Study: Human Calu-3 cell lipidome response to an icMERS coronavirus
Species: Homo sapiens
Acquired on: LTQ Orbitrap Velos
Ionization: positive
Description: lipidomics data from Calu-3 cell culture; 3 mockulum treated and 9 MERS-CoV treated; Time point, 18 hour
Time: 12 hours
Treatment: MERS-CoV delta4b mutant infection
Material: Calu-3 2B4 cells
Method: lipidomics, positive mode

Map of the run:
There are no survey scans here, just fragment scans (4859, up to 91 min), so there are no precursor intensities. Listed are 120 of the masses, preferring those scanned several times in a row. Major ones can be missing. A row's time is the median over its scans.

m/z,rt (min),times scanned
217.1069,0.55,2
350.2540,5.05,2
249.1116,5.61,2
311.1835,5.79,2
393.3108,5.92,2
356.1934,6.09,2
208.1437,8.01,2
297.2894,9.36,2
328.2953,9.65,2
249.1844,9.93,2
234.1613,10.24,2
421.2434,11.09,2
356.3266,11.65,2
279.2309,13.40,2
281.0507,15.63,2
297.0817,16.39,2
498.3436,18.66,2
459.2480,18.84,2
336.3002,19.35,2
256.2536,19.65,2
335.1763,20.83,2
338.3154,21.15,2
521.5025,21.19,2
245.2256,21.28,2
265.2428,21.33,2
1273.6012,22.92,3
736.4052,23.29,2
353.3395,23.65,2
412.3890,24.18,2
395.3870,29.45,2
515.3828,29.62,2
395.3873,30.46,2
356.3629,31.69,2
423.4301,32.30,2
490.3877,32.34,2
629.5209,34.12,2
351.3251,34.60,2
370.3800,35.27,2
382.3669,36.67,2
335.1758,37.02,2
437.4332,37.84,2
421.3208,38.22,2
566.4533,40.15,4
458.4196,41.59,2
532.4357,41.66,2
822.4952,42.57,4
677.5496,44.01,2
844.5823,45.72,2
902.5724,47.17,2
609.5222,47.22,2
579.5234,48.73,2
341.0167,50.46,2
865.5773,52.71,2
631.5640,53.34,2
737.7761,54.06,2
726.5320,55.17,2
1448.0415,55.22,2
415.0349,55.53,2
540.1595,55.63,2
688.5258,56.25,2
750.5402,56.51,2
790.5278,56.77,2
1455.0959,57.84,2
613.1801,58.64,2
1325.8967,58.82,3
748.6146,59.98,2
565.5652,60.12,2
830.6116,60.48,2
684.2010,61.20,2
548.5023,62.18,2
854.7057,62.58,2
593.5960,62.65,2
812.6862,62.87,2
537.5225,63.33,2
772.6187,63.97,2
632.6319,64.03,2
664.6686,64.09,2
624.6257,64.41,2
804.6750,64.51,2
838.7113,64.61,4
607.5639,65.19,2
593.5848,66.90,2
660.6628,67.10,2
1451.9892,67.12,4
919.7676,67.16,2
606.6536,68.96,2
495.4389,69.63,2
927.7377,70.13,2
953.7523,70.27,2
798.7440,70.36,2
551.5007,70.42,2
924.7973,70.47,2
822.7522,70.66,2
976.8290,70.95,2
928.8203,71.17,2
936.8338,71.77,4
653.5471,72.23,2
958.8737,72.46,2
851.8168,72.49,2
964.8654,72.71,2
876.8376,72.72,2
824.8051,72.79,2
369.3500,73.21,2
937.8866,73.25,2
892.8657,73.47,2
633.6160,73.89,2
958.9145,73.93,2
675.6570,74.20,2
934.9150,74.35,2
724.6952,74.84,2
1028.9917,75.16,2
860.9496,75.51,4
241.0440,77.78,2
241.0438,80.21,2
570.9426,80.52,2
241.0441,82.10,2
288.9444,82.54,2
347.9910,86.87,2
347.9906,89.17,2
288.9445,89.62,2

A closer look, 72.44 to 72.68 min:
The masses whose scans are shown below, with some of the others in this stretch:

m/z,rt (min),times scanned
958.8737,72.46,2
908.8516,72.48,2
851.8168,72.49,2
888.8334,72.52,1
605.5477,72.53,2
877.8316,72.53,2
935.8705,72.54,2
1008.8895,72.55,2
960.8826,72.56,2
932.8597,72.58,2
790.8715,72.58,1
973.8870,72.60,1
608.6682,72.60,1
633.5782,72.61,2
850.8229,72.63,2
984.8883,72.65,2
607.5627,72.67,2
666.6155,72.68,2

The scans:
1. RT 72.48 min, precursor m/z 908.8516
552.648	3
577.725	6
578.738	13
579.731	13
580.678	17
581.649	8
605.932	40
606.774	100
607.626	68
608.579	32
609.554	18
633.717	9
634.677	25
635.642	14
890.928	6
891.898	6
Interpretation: Best ion formula, uncertain: C57H112NO6+. What was isolated is the M+2 isotope of that ion.

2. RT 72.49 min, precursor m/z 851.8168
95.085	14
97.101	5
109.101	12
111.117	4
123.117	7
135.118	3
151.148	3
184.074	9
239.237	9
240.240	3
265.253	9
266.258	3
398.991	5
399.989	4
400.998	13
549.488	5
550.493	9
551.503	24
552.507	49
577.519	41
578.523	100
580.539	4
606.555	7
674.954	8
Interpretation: By mass alone: 123.117 C9H15+, 109.101 C8H13+, 97.101 C7H13+, 95.085 C7H11+. Formula: undetermined. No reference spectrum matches.

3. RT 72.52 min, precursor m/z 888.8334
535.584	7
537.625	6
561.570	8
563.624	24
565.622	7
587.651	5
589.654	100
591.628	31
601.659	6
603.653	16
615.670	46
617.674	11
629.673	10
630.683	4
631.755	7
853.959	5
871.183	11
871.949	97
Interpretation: Best ion formula, uncertain: C57H110NO5+. A better scan would help confirm this.

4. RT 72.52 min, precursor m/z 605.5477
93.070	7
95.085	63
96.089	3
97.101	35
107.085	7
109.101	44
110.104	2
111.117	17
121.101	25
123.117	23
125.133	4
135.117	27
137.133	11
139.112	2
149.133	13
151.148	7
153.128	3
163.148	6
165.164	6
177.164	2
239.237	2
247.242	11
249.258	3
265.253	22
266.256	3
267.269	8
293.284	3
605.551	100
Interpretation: Composition C39H73O4+; not identified further. Confidence 0.96.
Peak formulas, by exact mass:
m/z 93.070 C7H9+
m/z 95.085 C7H11+
m/z 97.101 C7H13+
m/z 107.085 C8H11+
m/z 109.101 C8H13+
m/z 111.117 C8H15+
m/z 121.101 C9H13+
m/z 123.117 C9H15+
m/z 125.133 C9H17+
m/z 135.117 C10H15+
m/z 137.133 C10H17+
m/z 149.133 C11H17+
m/z 151.148 C11H19+
m/z 153.128 C10H17O+
m/z 163.148 C12H19+
m/z 165.164 C12H21+
m/z 247.242 C18H31+
m/z 249.258 C18H33+
m/z 265.253 C18H33O+
m/z 267.269 C18H35O+
m/z 293.284 C20H37O+
m/z 605.551 C39H73O4+ (precursor)

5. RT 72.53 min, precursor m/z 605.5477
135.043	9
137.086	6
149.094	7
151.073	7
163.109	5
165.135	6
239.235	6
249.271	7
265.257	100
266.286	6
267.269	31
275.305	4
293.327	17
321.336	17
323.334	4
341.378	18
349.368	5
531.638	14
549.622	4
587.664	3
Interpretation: Best ion formula, uncertain: C39H73O4+. Some main peaks are unassigned, so the spectrum may be mixed.

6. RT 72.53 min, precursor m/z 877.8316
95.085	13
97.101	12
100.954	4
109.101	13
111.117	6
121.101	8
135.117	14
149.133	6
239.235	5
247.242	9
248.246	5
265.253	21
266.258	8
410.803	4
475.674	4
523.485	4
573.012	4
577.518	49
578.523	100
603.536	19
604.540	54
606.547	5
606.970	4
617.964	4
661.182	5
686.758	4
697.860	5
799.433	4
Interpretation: By mass alone: 149.133 C11H17+, 135.117 C10H15+, 121.101 C9H13+, 111.117 C8H15+, 109.101 C8H13+, 97.101 C7H13+, 95.085 C7H11+. Formula: undetermined. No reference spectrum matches.

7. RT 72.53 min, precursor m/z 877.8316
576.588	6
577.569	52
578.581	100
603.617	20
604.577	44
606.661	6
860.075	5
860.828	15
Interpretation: Best ion formula, uncertain: C55H109N2O5+. This ion alone may not settle the call. Confidence 0.58.
Peak formulas, by exact mass:
m/z 577.569 C37H73N2O2+
m/z 603.617 C40H79N2O+

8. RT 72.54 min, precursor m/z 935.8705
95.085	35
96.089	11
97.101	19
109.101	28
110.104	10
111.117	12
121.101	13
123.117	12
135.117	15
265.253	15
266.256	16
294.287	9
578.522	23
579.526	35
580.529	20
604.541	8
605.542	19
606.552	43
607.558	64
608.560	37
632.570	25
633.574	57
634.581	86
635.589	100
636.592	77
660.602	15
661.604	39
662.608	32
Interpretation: By mass alone: 135.117 C10H15+, 123.117 C9H15+, 121.101 C9H13+, 111.117 C8H15+, 109.101 C8H13+, 97.101 C7H13+, 95.085 C7H11+. Formula: undetermined. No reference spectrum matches.

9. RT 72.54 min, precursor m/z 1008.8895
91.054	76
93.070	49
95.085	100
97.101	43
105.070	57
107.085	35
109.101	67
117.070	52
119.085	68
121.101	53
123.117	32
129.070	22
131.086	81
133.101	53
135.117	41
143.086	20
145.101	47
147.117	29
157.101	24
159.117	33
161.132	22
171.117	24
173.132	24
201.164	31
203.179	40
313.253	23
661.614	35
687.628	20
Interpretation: Best ion formula, uncertain: C65H118NO6+.
Peak formulas, by exact mass:
m/z 91.054 C7H7+
m/z 93.070 C7H9+
m/z 95.085 C7H11+
m/z 97.101 C7H13+
m/z 105.070 C8H9+
m/z 107.085 C8H11+
m/z 109.101 C8H13+
m/z 117.070 C9H9+
m/z 119.085 C9H11+
m/z 121.101 C9H13+
m/z 123.117 C9H15+
m/z 129.070 C10H9+
m/z 131.086 C10H11+
m/z 133.101 C10H13+
m/z 135.117 C10H15+
m/z 143.086 C11H11+
m/z 145.101 C11H13+
m/z 147.117 C11H15+
m/z 157.101 C12H13+
m/z 159.117 C12H15+
m/z 161.132 C12H17+
m/z 171.117 C13H15+
m/z 173.132 C13H17+
m/z 201.164 C15H21+
m/z 203.179 C15H23+
m/z 313.253 C22H33O+
m/z 661.614 C43H81O4+
m/z 687.628 C45H83O4+

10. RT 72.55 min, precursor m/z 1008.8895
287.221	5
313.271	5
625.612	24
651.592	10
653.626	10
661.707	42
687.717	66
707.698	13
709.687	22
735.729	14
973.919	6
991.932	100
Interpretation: Best ion formula, uncertain: C65H118NO6+. A better scan would help confirm this.

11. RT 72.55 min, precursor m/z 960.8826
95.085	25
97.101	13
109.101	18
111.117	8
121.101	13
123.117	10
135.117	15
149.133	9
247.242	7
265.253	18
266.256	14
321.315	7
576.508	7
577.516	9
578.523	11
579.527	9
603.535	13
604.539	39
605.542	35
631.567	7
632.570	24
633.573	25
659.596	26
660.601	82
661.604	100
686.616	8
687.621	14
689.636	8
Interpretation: Composition C61H116NO6+; not identified further. What was isolated is the M+2 isotope of that ion.

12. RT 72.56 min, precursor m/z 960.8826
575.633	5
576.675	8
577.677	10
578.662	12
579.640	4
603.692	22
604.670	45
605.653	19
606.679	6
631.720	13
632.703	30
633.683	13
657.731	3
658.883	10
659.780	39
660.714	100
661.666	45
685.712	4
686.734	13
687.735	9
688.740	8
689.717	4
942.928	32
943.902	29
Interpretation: Best ion formula, uncertain: C61H116NO6+. What was isolated is the M+2 isotope of that ion.

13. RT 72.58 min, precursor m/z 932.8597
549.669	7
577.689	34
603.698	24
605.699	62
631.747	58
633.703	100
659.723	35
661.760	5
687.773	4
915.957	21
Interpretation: Best ion formula, uncertain: C59H114NO6+. A better scan would help confirm this.

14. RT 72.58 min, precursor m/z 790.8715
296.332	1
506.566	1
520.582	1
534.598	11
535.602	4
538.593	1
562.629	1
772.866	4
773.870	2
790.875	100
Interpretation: [M+H]+ of C54H111NO; a weak lead is N,N-dioctadecyloctadecan-1-amine oxide, CCCCCCCCCCCCCCCCCC[N+]([O-])(CCCCCCCCCCCCCCCCCC)CCCCCCCCCCCCCCCCCC or something close to it. Confidence 0.60.
Peak formulas, by exact mass:
m/z 296.332 C20H42N+
m/z 506.566 C35H72N+
m/z 520.582 C36H74N+
m/z 534.598 C37H76N+
m/z 538.593 C36H76NO+
m/z 562.629 C39H80N+
m/z 772.866 C54H110N+ (H2O lost)
m/z 790.875 C54H112NO+ (precursor)

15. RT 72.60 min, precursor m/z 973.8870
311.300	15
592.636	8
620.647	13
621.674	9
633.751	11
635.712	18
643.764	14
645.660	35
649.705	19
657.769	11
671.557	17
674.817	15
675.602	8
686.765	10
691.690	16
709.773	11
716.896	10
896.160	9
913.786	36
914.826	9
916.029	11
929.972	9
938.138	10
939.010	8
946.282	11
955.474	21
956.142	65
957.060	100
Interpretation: Best ion formula, uncertain: C61H117N2O6+. This ion alone may not settle the call.

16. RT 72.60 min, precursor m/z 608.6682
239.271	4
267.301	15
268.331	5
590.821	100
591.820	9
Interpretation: Best ion formula, uncertain: C41H86NO+.

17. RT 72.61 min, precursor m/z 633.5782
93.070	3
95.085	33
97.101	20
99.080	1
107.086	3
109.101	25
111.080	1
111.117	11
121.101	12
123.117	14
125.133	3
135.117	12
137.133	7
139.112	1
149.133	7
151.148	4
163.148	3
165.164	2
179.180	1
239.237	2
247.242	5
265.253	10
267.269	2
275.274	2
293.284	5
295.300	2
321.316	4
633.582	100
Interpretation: Best ion formula, uncertain: C41H77O4+. Confidence 0.81.
Peak formulas, by exact mass:
m/z 93.070 C7H9+
m/z 95.085 C7H11+
m/z 97.101 C7H13+
m/z 107.086 C8H11+
m/z 109.101 C8H13+
m/z 111.080 C7H11O+
m/z 111.117 C8H15+
m/z 121.101 C9H13+
m/z 123.117 C9H15+
m/z 125.133 C9H17+
m/z 135.117 C10H15+
m/z 137.133 C10H17+
m/z 149.133 C11H17+
m/z 151.148 C11H19+
m/z 163.148 C12H19+
m/z 165.164 C12H21+
m/z 179.180 C13H23+
m/z 239.237 C16H31O+
m/z 247.242 C18H31+
m/z 265.253 C18H33O+
m/z 267.269 C18H35O+
m/z 275.274 C20H35+
m/z 293.284 C20H37O+
m/z 295.300 C20H39O+
m/z 321.316 C22H41O+
m/z 633.582 C41H77O4+ (precursor)

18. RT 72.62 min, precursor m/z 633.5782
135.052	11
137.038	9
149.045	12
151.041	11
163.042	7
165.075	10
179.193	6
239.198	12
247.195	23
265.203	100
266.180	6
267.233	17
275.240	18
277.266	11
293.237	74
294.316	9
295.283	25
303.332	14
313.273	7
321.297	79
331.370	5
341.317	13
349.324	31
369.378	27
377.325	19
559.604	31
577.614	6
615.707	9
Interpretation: Best ion formula, uncertain: C41H77O4+. A better scan would help confirm this. Some main peaks are unassigned, so the spectrum may be mixed.

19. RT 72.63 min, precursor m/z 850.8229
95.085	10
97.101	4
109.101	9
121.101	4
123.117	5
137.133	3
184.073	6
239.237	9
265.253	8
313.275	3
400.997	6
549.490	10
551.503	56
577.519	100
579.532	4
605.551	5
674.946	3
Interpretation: Best ion formula, uncertain: C54H108NO5+. A better scan would help confirm this. Some main peaks are unassigned, so the spectrum may be mixed.

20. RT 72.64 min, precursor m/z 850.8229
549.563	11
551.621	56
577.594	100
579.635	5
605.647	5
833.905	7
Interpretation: Best ion formula, uncertain: C54H108NO5+. A better scan would help confirm this. Confidence 0.81.
Peak formulas, by exact mass:
m/z 549.563 C37H73O2+
m/z 577.594 C39H77O2+

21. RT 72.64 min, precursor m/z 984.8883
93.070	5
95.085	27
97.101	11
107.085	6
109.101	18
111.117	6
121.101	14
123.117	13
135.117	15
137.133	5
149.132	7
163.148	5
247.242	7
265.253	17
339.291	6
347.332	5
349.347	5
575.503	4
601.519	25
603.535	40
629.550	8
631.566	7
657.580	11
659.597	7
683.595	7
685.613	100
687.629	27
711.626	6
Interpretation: [M+NH4]+ of TG 60:4, C63H114O6 (rule-based lipid annotation).
Peak formulas, by exact mass:
m/z 93.070 C7H9+
m/z 95.085 C7H11+
m/z 97.101 C7H13+
m/z 107.085 C8H11+
m/z 109.101 C8H13+
m/z 111.117 C8H15+
m/z 121.101 C9H13+
m/z 123.117 C9H15+
m/z 135.117 C10H15+
m/z 137.133 C10H17+
m/z 149.132 C11H17+
m/z 163.148 C12H19+
m/z 247.242 C18H31+
m/z 265.253 C18H33O+
m/z 339.291 C21H39O3+
m/z 347.332 C24H43O+
m/z 349.347 C24H45O+
m/z 575.503 C37H67O4+
m/z 601.519 C39H69O4+
m/z 603.535 C39H71O4+
m/z 629.550 C41H73O4+
m/z 631.566 C41H75O4+
m/z 657.580 C43H77O4+
m/z 659.597 C43H79O4+
m/z 683.595 C45H79O4+
m/z 685.613 C45H81O4+
m/z 687.629 C45H83O4+
m/z 711.626 C47H83O4+

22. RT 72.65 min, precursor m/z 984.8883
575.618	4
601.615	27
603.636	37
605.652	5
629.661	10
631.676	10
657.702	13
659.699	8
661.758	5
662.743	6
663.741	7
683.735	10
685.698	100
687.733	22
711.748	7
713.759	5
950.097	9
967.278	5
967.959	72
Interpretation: Composition C63H118NO6+; not identified further. A better scan would help confirm this.

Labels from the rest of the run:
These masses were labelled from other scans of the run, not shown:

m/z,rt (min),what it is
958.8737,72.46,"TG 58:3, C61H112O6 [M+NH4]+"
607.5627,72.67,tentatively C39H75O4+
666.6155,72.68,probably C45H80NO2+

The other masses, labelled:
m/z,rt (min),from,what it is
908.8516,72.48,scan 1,perhaps an isotope peak of C57H112NO6+
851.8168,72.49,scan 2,unassigned
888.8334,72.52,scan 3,tentatively C57H110NO5+
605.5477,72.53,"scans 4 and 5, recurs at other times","C39H73O4+ (perhaps background, or a peak's tail)"
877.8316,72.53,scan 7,tentatively C55H109N2O5+
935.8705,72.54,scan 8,unassigned
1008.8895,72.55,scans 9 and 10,tentatively C65H118NO6+
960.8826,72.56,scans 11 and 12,perhaps an isotope peak of C61H116NO6+
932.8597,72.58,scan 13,tentatively C59H114NO6+
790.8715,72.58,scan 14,"tentatively N,N-dioctadecyloctadecan-1-amine oxide or an isomer, C54H111NO [M+H]+, usually a lab contaminant"
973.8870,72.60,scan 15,tentatively C61H117N2O6+
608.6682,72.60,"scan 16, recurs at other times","tentatively C41H86NO+ (perhaps background, or a peak's tail)"
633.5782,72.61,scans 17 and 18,tentatively C41H77O4+
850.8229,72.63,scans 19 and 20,tentatively C54H108NO5+ (the spectrum may be mixed)
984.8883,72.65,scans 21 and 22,"TG 60:4, C63H114O6 [M+NH4]+"